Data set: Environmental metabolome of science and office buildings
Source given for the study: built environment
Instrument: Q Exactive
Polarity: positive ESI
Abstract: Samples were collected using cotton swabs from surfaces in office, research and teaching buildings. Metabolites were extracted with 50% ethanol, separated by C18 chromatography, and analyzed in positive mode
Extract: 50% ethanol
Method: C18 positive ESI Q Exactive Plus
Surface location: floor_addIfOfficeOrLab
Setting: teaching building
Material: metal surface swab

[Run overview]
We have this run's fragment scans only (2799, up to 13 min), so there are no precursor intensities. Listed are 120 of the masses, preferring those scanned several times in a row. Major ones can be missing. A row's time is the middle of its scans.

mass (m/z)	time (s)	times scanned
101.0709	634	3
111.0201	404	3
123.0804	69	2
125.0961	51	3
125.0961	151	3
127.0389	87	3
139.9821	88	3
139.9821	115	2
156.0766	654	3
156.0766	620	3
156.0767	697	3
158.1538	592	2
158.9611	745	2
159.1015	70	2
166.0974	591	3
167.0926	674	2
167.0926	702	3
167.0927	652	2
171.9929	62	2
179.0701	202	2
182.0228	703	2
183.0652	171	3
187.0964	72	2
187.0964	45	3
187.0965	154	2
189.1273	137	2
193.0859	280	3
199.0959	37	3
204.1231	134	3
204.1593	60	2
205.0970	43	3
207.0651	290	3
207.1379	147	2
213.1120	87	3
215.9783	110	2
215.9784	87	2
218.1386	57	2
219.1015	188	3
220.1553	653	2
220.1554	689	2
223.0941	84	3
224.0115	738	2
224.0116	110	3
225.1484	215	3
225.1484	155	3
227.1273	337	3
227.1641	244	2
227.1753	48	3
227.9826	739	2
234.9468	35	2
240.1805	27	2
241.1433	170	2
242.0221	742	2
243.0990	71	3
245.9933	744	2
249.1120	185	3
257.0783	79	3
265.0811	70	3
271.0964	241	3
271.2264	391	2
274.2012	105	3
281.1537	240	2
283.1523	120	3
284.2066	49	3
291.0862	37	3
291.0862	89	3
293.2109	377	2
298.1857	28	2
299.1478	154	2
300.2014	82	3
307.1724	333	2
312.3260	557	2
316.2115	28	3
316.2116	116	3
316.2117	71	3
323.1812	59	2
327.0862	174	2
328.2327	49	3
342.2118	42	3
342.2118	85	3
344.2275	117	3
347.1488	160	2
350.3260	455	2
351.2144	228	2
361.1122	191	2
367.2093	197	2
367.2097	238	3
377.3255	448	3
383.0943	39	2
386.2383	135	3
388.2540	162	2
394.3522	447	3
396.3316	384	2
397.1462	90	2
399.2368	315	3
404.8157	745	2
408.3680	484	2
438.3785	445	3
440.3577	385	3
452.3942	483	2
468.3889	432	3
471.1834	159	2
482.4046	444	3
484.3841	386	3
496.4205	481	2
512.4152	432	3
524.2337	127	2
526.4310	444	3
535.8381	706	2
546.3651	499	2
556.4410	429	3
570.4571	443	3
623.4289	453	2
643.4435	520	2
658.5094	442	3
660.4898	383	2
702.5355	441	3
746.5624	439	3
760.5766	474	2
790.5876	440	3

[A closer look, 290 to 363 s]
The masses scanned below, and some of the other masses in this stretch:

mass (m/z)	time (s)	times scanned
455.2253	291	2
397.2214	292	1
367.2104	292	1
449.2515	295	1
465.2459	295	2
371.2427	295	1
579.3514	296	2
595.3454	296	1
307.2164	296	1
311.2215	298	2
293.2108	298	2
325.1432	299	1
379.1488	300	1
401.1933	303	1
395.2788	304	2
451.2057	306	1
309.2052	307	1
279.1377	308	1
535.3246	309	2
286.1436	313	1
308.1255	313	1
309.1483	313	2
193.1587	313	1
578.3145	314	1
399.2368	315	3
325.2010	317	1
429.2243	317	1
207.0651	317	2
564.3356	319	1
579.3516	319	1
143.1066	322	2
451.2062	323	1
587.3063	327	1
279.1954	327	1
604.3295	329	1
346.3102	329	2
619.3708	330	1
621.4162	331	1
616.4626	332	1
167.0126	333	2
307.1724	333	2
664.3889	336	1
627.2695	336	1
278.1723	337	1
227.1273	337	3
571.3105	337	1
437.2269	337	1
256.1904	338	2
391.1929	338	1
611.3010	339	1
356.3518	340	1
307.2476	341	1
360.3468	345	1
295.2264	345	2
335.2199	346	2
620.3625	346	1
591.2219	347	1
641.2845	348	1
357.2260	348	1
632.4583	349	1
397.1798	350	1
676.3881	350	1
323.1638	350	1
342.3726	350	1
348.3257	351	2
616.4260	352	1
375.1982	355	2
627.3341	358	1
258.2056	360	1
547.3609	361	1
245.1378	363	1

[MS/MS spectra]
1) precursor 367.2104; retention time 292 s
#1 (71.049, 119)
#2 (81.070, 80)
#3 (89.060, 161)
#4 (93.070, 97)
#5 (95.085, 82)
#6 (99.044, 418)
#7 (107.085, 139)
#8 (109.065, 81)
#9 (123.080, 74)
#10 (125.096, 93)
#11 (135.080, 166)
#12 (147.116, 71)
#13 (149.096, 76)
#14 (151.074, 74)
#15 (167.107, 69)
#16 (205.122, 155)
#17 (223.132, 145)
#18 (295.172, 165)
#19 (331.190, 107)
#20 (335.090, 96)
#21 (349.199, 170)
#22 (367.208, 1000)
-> Losses from the precursor: H2O to 349.199, 2 H2O to 331.190. Small ions: 167.107 C10H15O2+, 149.096 C10H13O+, 147.116 C11H15+, 135.080 C9H11O+, 125.096 C8H13O+, 123.080 C8H11O+, 109.065 C7H9O+, 107.085 C8H11+, 99.044 C5H7O2+, 95.085 C7H11+, 93.070 C7H9+, 89.060 C4H9O2+, 81.070 C6H9+, 71.049 C4H7O+.

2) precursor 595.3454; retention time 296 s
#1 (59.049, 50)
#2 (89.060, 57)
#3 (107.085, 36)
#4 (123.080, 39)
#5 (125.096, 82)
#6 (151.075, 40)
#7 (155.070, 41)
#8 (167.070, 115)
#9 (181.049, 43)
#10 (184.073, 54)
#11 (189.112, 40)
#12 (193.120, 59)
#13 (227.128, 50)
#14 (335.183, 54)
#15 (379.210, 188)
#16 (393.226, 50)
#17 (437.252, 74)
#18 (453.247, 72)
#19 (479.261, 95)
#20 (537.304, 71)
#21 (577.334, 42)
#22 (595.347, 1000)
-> C30H52NaO10+; most likely C30H52O10 as [M+Na]+. No structure assigned. This scan alone may not settle the call. Confidence 0.72.
Assigned peaks: 59.049 = C3H7O+; 89.060 = C4H9O2+; 107.085 = C8H11+; 123.080 = C8H11O+; 125.096 = C8H13O+; 151.075 = C9H11O2+; 155.070 = C8H11O3+; 167.070 = C9H11O3+; 181.049 = C9H9O4+; 189.112 = C9H17O4+; 193.120 = C10H18NaO2+; 227.128 = C12H19O4+; 335.183 = C17H28NaO5+; 379.210 = C19H32NaO6+; 479.261 = C24H40NaO8+; 577.334 = C30H50NaO9+ (H2O lost); 595.347 = precursor

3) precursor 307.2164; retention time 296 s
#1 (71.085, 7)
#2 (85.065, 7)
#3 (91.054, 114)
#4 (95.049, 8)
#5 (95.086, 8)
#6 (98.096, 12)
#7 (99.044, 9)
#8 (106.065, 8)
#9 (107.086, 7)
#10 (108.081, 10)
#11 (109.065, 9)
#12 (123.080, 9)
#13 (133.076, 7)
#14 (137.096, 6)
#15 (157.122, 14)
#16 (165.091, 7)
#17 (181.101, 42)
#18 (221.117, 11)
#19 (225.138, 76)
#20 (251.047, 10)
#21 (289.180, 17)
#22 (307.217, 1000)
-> C21H27N2+; most likely C21H26N2 as [M+H]+. No structure assigned. This scan alone may not settle the call. Confidence 0.89.
Assigned peaks: 71.085 = C5H11+; 91.054 = C7H7+; 95.086 = C7H11+; 98.096 = C6H12N+; 106.065 = C7H8N+; 107.086 = C8H11+; 108.081 = C7H10N+; 133.076 = C8H9N2+; 181.101 = C14H13+; 225.138 = C15H17N2+ (C6H10 lost); 307.217 = precursor

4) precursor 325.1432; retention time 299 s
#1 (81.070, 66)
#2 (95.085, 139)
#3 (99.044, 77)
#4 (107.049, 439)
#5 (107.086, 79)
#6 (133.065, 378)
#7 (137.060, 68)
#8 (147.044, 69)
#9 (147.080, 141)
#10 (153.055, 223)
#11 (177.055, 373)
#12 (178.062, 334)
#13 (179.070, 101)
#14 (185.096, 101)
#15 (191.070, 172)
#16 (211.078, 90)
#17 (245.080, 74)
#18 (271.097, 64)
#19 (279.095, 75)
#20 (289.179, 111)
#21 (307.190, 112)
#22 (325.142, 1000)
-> Composition C20H21O4+; not identified further. This scan alone may not settle the call. Confidence 0.95.
Assigned peaks: 81.070 = C6H9+; 95.085 = C7H11+; 99.044 = C5H7O2+; 107.049 = C7H7O+; 107.086 = C8H11+; 133.065 = C9H9O+; 137.060 = C8H9O2+; 147.044 = C9H7O2+; 147.080 = C10H11O+; 153.055 = C8H9O3+; 177.055 = C10H9O3+; 178.062 = C10H10O3+•; 179.070 = C10H11O3+; 185.096 = C13H13O+; 191.070 = C11H11O3+; 245.080 = C14H13O4+ (C6H8 lost); 271.097 = C16H15O4+ (C4H6 lost); 325.142 = precursor

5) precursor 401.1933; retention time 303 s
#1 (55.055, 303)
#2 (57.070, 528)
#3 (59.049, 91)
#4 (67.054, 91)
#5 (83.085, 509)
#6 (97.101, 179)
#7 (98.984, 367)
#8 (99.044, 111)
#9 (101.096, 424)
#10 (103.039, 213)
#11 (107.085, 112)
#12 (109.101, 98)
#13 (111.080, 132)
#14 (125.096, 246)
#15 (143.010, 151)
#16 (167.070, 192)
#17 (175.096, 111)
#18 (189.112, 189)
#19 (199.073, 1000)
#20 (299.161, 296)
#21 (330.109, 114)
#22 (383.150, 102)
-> Tentative composition C21H30NaO6+. This ion alone may not settle the call. Confidence 0.51.
Assigned peaks: 55.055 = C4H7+; 57.070 = C4H9+; 59.049 = C3H7O+; 67.054 = C5H7+; 83.085 = C6H11+; 97.101 = C7H13+; 99.044 = C5H7O2+; 101.096 = C6H13O+; 103.039 = C4H7O3+; 107.085 = C8H11+; 109.101 = C8H13+; 111.080 = C7H11O+; 125.096 = C8H13O+; 143.010 = C7H4NaO2+; 167.070 = C9H11O3+; 175.096 = C8H15O4+; 189.112 = C9H17O4+; 199.073 = C11H12NaO2+; 299.161 = C17H24NaO3+

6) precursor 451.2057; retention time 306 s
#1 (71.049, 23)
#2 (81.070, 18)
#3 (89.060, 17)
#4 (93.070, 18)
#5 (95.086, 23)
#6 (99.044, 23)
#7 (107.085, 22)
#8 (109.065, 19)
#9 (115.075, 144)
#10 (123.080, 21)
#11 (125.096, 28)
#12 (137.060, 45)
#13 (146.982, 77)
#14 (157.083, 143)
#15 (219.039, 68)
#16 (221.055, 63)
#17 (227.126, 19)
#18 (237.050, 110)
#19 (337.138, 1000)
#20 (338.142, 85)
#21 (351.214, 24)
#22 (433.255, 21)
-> Tentative composition C18H37NaO9P+. This scan alone may not settle the call. Confidence 0.62.
Assigned peaks: 115.075 = C6H11O2+; 137.060 = C8H9O2+; 146.982 = C2H5NaO4P+; 157.083 = C6H14NaO3+; 219.039 = C6H13NaO5P+; 221.055 = C6H15NaO5P+; 237.050 = C6H15NaO6P+; 337.138 = C12H27NaO7P+

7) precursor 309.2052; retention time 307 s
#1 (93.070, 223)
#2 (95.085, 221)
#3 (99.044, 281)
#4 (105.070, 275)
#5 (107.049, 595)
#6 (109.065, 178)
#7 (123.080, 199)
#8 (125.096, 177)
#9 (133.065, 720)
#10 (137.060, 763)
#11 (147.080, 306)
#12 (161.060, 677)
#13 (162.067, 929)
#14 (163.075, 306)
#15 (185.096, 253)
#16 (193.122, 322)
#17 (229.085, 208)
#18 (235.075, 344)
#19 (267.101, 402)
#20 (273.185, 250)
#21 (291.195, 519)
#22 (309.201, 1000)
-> Composition C18H29O4+; not identified further. This scan alone may not settle the call. Confidence 0.94.
Assigned peaks: 93.070 = C7H9+; 95.085 = C7H11+; 99.044 = C5H7O2+; 105.070 = C8H9+; 107.049 = C7H7O+; 109.065 = C7H9O+; 123.080 = C8H11O+; 125.096 = C8H13O+; 133.065 = C9H9O+; 137.060 = C8H9O2+; 147.080 = C10H11O+; 161.060 = C10H9O2+; 162.067 = C10H10O2+•; 163.075 = C10H11O2+; 193.122 = C12H17O2+; 273.185 = C18H25O2+ (2 H2O lost); 291.195 = C18H27O3+ (H2O lost)

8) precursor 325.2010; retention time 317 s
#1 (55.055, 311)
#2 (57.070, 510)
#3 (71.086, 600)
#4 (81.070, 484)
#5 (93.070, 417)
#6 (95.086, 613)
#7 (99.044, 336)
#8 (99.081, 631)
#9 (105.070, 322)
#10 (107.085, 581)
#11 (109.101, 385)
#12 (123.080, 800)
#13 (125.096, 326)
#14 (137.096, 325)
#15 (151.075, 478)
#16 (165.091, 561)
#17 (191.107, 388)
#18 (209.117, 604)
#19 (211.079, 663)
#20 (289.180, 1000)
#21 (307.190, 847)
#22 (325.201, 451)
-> A weak lead: FA 18:4;O3, C18H28O5, [M+H]+. Confidence 0.56.
Assigned peaks: 55.055 = C4H7+; 57.070 = C4H9+; 71.086 = C5H11+; 81.070 = C6H9+; 93.070 = C7H9+; 95.086 = C7H11+; 99.044 = C5H7O2+; 99.081 = C6H11O+; 105.070 = C8H9+; 107.085 = C8H11+; 109.101 = C8H13+; 123.080 = C8H11O+; 125.096 = C8H13O+; 137.096 = C9H13O+; 151.075 = C9H11O2+; 165.091 = C10H13O2+; 191.107 = C12H15O2+; 209.117 = C12H17O3+; 289.180 = C18H25O3+ (2 H2O lost); 307.190 = C18H27O4+ (H2O lost); 325.201 = precursor

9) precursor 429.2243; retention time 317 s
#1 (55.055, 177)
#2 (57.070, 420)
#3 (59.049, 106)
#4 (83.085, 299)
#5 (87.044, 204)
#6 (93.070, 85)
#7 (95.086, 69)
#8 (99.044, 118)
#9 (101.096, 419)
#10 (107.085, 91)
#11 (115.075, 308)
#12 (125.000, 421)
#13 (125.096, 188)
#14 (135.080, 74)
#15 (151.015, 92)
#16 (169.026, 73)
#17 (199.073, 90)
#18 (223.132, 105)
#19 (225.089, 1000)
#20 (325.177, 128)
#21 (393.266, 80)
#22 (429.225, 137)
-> Tentatively 4-[2-[bis(2-butoxyethoxy)phosphoryloxy]ethoxy]butanoic acid, CCCCOCCOP(=O)(OCCOCCCC)OCCOCCCC(=O)O or a related isomer (C18H37O9P, [M+H]+). Confidence 0.50.
Candidates for C18H37O9P [M+H]+, with the chance of each: 4-[2-[bis(2-butoxyethoxy)phosphoryloxy]ethoxy]butanoic acid, CCCCOCCOP(=O)(OCCOCCCC)OCCOCCCC(=O)O, p=0.40; none of these, p=0.60
Assigned peaks: 55.055 = C4H7+; 57.070 = C4H9+; 59.049 = C3H7O+; 83.085 = C6H11+; 87.044 = C4H7O2+; 93.070 = C7H9+; 95.086 = C7H11+; 99.044 = C5H7O2+; 101.096 = C6H13O+; 107.085 = C8H11+; 115.075 = C6H11O2+; 125.000 = C2H6O4P+; 125.096 = C8H13O+; 135.080 = C9H11O+; 151.015 = C4H8O4P+; 169.026 = C4H10O5P+; 199.073 = C6H16O5P+; 223.132 = C13H19O3+; 225.089 = C8H18O5P+; 325.177 = C14H30O6P+; 429.225 = precursor

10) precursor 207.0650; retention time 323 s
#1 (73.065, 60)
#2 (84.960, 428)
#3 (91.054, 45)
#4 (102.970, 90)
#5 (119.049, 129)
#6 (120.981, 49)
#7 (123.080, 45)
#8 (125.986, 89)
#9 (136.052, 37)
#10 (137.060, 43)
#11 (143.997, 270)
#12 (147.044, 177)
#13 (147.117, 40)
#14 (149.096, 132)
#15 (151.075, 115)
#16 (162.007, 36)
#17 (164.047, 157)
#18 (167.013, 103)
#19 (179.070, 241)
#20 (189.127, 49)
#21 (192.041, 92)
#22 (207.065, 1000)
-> Tentative composition C11H11O4+.

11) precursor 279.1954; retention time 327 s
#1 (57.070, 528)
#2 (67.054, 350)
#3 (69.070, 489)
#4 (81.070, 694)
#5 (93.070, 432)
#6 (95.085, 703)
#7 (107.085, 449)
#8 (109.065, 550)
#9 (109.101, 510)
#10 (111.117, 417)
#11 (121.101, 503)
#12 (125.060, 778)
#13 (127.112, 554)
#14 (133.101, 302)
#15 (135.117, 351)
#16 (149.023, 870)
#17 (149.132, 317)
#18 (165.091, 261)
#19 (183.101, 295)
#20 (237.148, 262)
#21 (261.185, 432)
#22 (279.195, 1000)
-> C17H27O3+; most likely C17H26O3 as [M+H]+. No structure assigned. Confidence 0.76.
Assigned peaks: 57.070 = C4H9+; 67.054 = C5H7+; 69.070 = C5H9+; 81.070 = C6H9+; 93.070 = C7H9+; 95.085 = C7H11+; 107.085 = C8H11+; 109.065 = C7H9O+; 109.101 = C8H13+; 111.117 = C8H15+; 121.101 = C9H13+; 125.060 = C7H9O2+; 127.112 = C8H15O+; 133.101 = C10H13+; 135.117 = C10H15+; 149.132 = C11H17+; 165.091 = C10H13O2+; 183.101 = C10H15O3+ (C7H12 lost); 237.148 = C14H21O3+ (C3H6 lost); 261.185 = C17H25O2+ (H2O lost); 279.195 = precursor

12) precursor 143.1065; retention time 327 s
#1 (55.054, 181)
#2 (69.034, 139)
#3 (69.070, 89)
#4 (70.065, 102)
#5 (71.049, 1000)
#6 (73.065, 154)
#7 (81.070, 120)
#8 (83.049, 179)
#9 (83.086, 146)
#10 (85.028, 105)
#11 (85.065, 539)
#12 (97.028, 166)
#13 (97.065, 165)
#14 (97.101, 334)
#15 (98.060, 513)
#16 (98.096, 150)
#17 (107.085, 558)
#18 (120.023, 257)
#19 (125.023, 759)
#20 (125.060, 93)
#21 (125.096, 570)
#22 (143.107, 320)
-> Losses from the precursor: H2O to 125.096, 2 H2O to 107.085, CH2O2 to 97.101, C2H6O to 97.065. Small ions: 125.096 C8H13O+, 98.096 C6H12N+, 98.060 C5H8NO+, 97.101 C7H13+, 97.065 C6H9O+, 85.065 C5H9O+, 85.028 C4H5O2+, 83.086 C6H11+, 83.049 C5H7O+, 81.070 C6H9+, 73.065 C4H9O+, 71.049 C4H7O+, 70.065 C4H8N+, 69.070 C5H9+, 69.034 C4H5O+, 55.054 C4H7+.

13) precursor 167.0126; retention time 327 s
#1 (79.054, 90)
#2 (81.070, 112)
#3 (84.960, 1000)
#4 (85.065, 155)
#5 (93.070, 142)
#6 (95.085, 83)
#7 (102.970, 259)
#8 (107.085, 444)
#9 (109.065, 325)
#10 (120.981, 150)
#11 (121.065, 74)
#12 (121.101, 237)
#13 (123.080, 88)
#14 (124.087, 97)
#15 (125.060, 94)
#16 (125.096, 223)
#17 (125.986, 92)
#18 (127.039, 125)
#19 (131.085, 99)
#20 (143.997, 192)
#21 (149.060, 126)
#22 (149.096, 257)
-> Reads as calcium adduct ion (CaC5H7N2O2+). This scan alone may not settle the call. Confidence 0.87.

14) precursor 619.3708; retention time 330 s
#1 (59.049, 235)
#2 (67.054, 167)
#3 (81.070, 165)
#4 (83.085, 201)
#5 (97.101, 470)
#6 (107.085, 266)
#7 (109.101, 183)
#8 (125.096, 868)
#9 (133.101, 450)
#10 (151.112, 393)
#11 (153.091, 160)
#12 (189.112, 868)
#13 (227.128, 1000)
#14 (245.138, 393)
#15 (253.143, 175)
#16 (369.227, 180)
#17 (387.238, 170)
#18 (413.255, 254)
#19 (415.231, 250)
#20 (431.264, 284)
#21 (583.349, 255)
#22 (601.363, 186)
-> Tentative composition C31H55O12+. This ion alone may not settle the call. Confidence 0.57.
Assigned peaks: 59.049 = C3H7O+; 67.054 = C5H7+; 81.070 = C6H9+; 83.085 = C6H11+; 97.101 = C7H13+; 107.085 = C8H11+; 109.101 = C8H13+; 125.096 = C8H13O+; 133.101 = C10H13+; 151.112 = C10H15O+; 153.091 = C9H13O2+; 189.112 = C9H17O4+; 227.128 = C12H19O4+; 245.138 = C12H21O5+; 253.143 = C14H21O4+; 369.227 = C20H33O6+; 387.238 = C20H35O7+; 413.255 = C22H37O7+; 415.231 = C21H35O8+; 431.264 = C22H39O8+; 583.349 = C31H51O10+ (2 H2O lost)

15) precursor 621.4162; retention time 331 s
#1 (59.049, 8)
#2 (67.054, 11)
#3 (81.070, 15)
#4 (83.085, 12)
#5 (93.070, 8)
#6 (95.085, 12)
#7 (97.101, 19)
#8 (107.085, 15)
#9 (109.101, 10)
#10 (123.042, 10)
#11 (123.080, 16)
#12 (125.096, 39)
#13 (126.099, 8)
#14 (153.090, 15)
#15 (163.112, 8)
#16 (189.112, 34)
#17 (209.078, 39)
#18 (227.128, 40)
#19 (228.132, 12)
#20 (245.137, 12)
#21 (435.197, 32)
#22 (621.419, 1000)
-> Tentatively PPG (10), CC(O)COC(C)COC(C)COC(C)COC(C)COC(C)COC(C)COC(C)COC(C)COC(C)CO (C30H62O11, [M+Na]+). This ion alone may not settle the call. Confidence 0.53.
Assigned peaks: 59.049 = C3H7O+; 67.054 = C5H7+; 81.070 = C6H9+; 83.085 = C6H11+; 93.070 = C7H9+; 95.085 = C7H11+; 97.101 = C7H13+; 107.085 = C8H11+; 109.101 = C8H13+; 123.080 = C8H11O+; 125.096 = C8H13O+; 153.090 = C9H13O2+; 163.112 = C11H15O+; 189.112 = C9H17O4+; 227.128 = C12H19O4+; 245.137 = C12H21O5+; 621.419 = precursor

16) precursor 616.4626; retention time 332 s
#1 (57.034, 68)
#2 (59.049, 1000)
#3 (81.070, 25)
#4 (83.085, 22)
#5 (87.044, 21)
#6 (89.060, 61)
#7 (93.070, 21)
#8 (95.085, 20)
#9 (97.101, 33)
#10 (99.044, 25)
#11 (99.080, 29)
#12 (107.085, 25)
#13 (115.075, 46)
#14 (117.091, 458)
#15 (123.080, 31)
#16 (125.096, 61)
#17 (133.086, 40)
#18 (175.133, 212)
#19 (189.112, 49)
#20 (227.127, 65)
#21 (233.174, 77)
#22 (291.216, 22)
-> Appears at about the same time as scan 15, and together they fit one molecule, C30H62O11, as [M+Na]+ there and [M+NH4]+ here. [M+NH4]+ of C30H62O11, probably PPG (10), CC(O)COC(C)COC(C)COC(C)COC(C)COC(C)COC(C)COC(C)COC(C)COC(C)CO. Confidence 0.78.
Candidates for C30H62O11 [M+NH4]+, with the chance of each: PPG (10), CC(O)COC(C)COC(C)COC(C)COC(C)COC(C)COC(C)COC(C)COC(C)COC(C)CO, p=0.78; CC(O)COC(C)COC(C)COC(C)COC(C)COCC(C)OCC(C)OCC(C)OCC(C)OCC(C)O, p=0.06; none of these, p=0.16
Assigned peaks: 57.034 = C3H5O+; 59.049 = C3H7O+; 89.060 = C4H9O2+ (*COC(C)CO); 115.075 = C6H11O2+; 117.091 = C6H13O2+; 125.096 = C8H13O+; 175.133 = C9H19O3+; 189.112 = C9H17O4+; 227.127 = C12H19O4+; 233.174 = C12H25O4+

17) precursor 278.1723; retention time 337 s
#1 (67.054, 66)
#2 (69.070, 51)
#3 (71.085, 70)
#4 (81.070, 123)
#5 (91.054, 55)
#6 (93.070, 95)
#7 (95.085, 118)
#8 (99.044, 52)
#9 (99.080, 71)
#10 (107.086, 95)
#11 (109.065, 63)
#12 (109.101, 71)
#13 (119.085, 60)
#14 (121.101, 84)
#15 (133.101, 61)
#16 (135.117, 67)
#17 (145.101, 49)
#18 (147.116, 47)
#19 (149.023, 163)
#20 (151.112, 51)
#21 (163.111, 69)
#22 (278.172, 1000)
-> C14H25NNaO3+; most likely C14H25NO3 as [M+Na]+. No structure assigned. This ion alone may not settle the call. Confidence 0.81.
Assigned peaks: 67.054 = C5H7+; 69.070 = C5H9+; 71.085 = C5H11+; 81.070 = C6H9+; 91.054 = C7H7+; 93.070 = C7H9+; 95.085 = C7H11+; 99.044 = C5H7O2+; 99.080 = C6H11O+; 107.086 = C8H11+; 109.065 = C7H9O+; 109.101 = C8H13+; 119.085 = C9H11+; 121.101 = C9H13+; 133.101 = C10H13+; 135.117 = C10H15+; 145.101 = C11H13+; 147.116 = C11H15+; 151.112 = C10H15O+; 163.111 = C11H15O+; 278.172 = precursor

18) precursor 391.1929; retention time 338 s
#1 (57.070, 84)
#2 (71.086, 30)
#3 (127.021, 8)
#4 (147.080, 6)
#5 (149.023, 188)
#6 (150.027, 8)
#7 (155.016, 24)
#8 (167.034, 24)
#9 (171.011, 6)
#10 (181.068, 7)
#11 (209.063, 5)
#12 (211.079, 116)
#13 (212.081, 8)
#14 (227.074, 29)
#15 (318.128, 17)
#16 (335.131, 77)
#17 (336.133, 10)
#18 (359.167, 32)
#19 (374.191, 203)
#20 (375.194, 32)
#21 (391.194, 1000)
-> Losses from the precursor: CH4O to 359.167, C4H8 to 335.131. Small ions: 71.086 C5H11+, 57.070 C4H9+. Candidate ion formulas, none certain: C22H31O4S+, score 0.09.

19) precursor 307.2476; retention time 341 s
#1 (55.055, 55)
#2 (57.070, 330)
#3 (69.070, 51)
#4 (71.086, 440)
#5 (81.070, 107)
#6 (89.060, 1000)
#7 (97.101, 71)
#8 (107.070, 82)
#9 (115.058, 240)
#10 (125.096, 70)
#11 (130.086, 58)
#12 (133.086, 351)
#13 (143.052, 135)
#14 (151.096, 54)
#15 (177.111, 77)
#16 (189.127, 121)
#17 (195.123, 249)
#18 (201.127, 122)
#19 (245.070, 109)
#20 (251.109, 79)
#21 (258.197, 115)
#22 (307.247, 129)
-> Tentatively CCCCCCCCOCCOCCOCCOCCO or a related isomer (C16H34O5, [M+H]+). Confidence 0.50. Class: Organooxygen compounds.
Candidates for C16H34O5 [M+H]+, with the chance of each: CCCCCCCCOCCOCCOCCOCCO, p=0.43; 2-[2-[2-[2-(3-methylheptoxy)ethoxy]ethoxy]ethoxy]ethanol, CCCCC(C)CCOCCOCCOCCOCCO, p=0.03; 2-[2-[2-[2-(2-methylheptoxy)ethoxy]ethoxy]ethoxy]ethanol, CCCCCC(C)COCCOCCOCCOCCO, p=0.03; none of these, p=0.51
Assigned peaks: 55.055 = C4H7+; 57.070 = C4H9+; 69.070 = C5H9+; 71.086 = C5H11+; 81.070 = C6H9+; 89.060 = C4H9O2+; 97.101 = C7H13+; 107.070 = C4H11O3+; 125.096 = C8H13O+; 133.086 = C6H13O3+; 151.096 = C6H15O4+; 177.111 = C8H17O4+; 195.123 = C8H19O5+; 307.247 = precursor

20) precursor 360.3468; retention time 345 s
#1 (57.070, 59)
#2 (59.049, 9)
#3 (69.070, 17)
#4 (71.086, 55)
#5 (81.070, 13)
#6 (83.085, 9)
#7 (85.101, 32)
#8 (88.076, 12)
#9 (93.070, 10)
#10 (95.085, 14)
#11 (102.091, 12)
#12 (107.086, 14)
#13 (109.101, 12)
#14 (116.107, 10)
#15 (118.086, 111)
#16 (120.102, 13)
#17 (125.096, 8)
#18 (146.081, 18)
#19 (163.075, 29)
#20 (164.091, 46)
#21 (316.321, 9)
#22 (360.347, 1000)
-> Tentative composition C21H46NO3+. Confidence 0.78.
Assigned peaks: 57.070 = C4H9+; 59.049 = C3H7O+; 69.070 = C5H9+; 71.086 = C5H11+; 81.070 = C6H9+; 83.085 = C6H11+; 85.101 = C6H13+; 88.076 = C4H10NO+; 93.070 = C7H9+; 95.085 = C7H11+; 102.091 = C5H12NO+; 107.086 = C8H11+; 109.101 = C8H13+; 116.107 = C6H14NO+; 118.086 = C5H12NO2+; 120.102 = C5H14NO2+; 125.096 = C8H13O+; 316.321 = C19H42NO2+ (C2H4O lost); 360.347 = precursor

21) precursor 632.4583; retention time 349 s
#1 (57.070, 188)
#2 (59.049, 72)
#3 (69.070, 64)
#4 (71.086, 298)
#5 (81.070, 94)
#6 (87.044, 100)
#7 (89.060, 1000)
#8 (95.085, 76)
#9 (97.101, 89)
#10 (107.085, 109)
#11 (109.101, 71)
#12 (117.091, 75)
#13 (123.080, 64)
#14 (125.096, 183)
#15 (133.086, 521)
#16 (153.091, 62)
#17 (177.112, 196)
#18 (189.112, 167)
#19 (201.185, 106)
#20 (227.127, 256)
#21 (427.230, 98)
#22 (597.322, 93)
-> C30H66NO12+; most likely C30H62O12 as [M+NH4]+. No structure assigned. Confidence 0.74.
Candidates for C30H62O12 [M+NH4]+, with the chance of each: CCCCCCCCOCCOCCOCCOCCOCCOCCOCCOCCOCCOCCOCCO, p=0.37; none of these, p=0.63
Assigned peaks: 57.070 = C4H9+; 59.049 = C3H7O+; 69.070 = C5H9+; 71.086 = C5H11+; 81.070 = C6H9+; 87.044 = C4H7O2+; 89.060 = C4H9O2+; 95.085 = C7H11+; 97.101 = C7H13+; 107.085 = C8H11+; 109.101 = C8H13+; 117.091 = C6H13O2+; 123.080 = C8H11O+; 125.096 = C8H13O+; 133.086 = C6H13O3+; 153.091 = C9H13O2+; 177.112 = C8H17O4+; 189.112 = C9H17O4+; 201.185 = C12H25O2+; 227.127 = C12H19O4+

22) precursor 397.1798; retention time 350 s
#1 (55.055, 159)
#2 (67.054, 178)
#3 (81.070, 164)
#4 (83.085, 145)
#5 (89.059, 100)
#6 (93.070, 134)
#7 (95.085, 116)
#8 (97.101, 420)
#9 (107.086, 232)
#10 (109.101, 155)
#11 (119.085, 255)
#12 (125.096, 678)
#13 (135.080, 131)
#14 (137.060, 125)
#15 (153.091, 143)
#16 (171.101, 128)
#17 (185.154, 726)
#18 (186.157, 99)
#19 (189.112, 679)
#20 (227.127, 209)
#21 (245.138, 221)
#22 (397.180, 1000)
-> C22H30NaO3S+; most likely C22H30O3S as [M+Na]+. No structure assigned. This ion alone may not settle the call. Confidence 0.71.
Assigned peaks: 55.055 = C4H7+; 67.054 = C5H7+; 81.070 = C6H9+; 83.085 = C6H11+; 93.070 = C7H9+; 95.085 = C7H11+; 97.101 = C7H13+; 107.086 = C8H11+; 109.101 = C8H13+; 119.085 = C9H11+; 125.096 = C8H13O+; 135.080 = C9H11O+; 137.060 = C8H9O2+; 153.091 = C9H13O2+; 171.101 = C9H15O3+; 185.154 = C11H21O2+; 397.180 = precursor

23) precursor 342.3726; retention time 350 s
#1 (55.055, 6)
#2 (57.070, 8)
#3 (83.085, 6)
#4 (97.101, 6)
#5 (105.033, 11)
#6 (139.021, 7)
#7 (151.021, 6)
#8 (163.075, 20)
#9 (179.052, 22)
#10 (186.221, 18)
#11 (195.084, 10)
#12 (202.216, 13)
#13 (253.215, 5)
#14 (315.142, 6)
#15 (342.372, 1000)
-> Composition C22H48NO+; not identified further. This scan alone may not settle the call.

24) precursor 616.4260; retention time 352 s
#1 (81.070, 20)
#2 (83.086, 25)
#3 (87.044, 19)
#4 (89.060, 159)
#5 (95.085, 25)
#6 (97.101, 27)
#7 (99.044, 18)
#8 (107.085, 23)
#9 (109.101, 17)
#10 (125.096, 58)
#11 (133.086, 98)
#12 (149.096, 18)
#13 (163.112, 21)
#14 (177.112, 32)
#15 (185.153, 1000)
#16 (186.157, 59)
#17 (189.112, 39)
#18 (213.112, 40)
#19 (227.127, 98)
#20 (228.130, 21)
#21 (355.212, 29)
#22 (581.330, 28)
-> Tentatively CCCCCCCCC(=O)OCCOCCOCCOCCOCCOCCOCCOCCOCCOCCO (C29H58O12, [M+NH4]+). Confidence 0.60.
Candidates for C29H58O12 [M+NH4]+, with the chance of each: CCCCCCCCC(=O)OCCOCCOCCOCCOCCOCCOCCOCCOCCOCCO, p=0.60; none of these, p=0.40
Assigned peaks: 89.060 = C4H9O2+; 125.096 = C8H13O+; 133.086 = C6H13O3+; 185.153 = C11H21O2+; 213.112 = C11H17O4+; 227.127 = C12H19O4+

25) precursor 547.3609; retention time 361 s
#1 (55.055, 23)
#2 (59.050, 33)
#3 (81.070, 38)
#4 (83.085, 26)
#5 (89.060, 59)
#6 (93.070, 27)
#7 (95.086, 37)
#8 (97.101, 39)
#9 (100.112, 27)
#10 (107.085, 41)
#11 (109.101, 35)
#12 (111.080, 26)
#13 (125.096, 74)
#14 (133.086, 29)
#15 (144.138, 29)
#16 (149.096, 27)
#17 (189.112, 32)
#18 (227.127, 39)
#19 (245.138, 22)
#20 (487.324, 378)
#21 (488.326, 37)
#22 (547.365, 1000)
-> Small ions: 149.096 C10H13O+, 144.138 C8H18NO+, 133.086 C6H13O3+, 125.096 C8H13O+, 111.080 C7H11O+, 109.101 C8H13+, 107.085 C8H11+, 100.112 C6H14N+, 97.101 C7H13+, 95.086 C7H11+, 93.070 C7H9+, 89.060 C4H9O2+, 83.085 C6H11+, 81.070 C6H9+, 59.050 C3H7O+, 55.055 C4H7+.

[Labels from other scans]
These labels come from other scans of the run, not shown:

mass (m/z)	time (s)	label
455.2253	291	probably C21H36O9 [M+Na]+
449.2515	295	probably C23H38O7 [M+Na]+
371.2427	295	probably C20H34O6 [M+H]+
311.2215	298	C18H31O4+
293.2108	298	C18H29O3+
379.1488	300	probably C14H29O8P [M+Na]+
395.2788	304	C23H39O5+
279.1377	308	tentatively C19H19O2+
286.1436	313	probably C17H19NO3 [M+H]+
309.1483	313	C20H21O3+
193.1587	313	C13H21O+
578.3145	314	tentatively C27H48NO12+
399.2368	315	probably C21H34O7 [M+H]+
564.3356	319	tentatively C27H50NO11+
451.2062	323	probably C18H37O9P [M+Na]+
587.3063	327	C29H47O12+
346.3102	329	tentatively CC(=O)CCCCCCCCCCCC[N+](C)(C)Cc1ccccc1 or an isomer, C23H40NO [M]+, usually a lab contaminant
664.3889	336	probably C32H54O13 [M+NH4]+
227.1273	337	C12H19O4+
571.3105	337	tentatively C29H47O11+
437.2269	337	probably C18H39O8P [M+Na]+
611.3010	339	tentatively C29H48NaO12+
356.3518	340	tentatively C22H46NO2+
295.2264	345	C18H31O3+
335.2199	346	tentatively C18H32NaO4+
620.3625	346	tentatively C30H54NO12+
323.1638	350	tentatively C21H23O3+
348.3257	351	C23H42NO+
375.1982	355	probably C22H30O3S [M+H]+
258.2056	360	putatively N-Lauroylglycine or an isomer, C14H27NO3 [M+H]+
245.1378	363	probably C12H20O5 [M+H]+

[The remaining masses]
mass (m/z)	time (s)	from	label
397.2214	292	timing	probably [M+H-2H2O]+ of the molecule that gives 455.2253 (C21H36O9)
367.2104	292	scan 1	unknown
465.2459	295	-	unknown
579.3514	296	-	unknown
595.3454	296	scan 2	probably C30H52O10 [M+Na]+
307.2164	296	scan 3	probably C21H26N2 [M+H]+
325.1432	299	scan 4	probably C20H21O4+
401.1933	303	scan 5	tentatively C21H30NaO6+
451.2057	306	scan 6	tentatively C18H37NaO9P+
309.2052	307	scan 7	probably C18H29O4+
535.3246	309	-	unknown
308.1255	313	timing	probably [M+Na]+ of the molecule that gives 286.1436 (C17H19NO3)
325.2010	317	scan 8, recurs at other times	tentatively FA 18:4;O3, C18H28O5 [M+H]+ (perhaps background, or a peak's tail)
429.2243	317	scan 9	tentatively 4-[2-[bis(2-butoxyethoxy)phosphoryloxy]ethoxy]butanoic acid or an isomer, C18H37O9P [M+H]+, usually a lab contaminant
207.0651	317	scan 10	tentatively C11H11O4+
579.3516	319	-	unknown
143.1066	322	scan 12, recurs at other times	unknown (perhaps background, or a peak's tail)
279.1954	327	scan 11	probably C17H26O3 [M+H]+
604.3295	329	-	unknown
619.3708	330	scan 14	tentatively C31H55O12+
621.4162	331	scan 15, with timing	probably [M+Na]+ of the molecule that gives 616.4626 (likely PPG (10)), usually a lab contaminant
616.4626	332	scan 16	likely PPG (10), C30H62O11 [M+NH4]+, usually a lab contaminant
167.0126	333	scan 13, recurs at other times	probably a calcium adduct ion (perhaps background, or a peak's tail)
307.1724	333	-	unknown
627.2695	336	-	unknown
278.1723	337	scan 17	probably C14H25NO3 [M+Na]+
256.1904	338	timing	probably [M+H]+ of the molecule that gives 278.1723 (C14H25NO3)
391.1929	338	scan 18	unknown
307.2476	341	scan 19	tentatively CCCCCCCCOCCOCCOCCOCCO or an isomer, C16H34O5 [M+H]+, usually a lab contaminant
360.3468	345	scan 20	tentatively C21H46NO3+
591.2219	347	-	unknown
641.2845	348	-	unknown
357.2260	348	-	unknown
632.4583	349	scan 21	probably C30H62O12 [M+NH4]+, in a PEG-type series, so probably a contaminant
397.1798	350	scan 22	probably C22H30O3S [M+Na]+
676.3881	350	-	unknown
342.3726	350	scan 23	probably C22H48NO+
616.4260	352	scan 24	tentatively CCCCCCCCC(=O)OCCOCCOCCOCCOCCOCCOCCOCCOCCOCCO, C29H58O12 [M+NH4]+, usually a lab contaminant
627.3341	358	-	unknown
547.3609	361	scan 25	unknown

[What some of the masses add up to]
- At 291 s, 2 masses probably come from one molecule, C21H36O9: 455.2253 [M+Na]+ and 397.2214 [M+H-2H2O]+.
- At 313 s, 2 masses probably come from one molecule, C17H19NO3: 286.1436 [M+H]+ and 308.1255 [M+Na]+.
- At 332 s, 2 masses probably come from one molecule, likely PPG (10) (C30H62O11), usually a lab contaminant: 616.4626 [M+NH4]+ and 621.4162 [M+Na]+.
- At 337 s, 2 masses probably come from one molecule, C14H25NO3: 278.1723 [M+Na]+ and 256.1904 [M+H]+.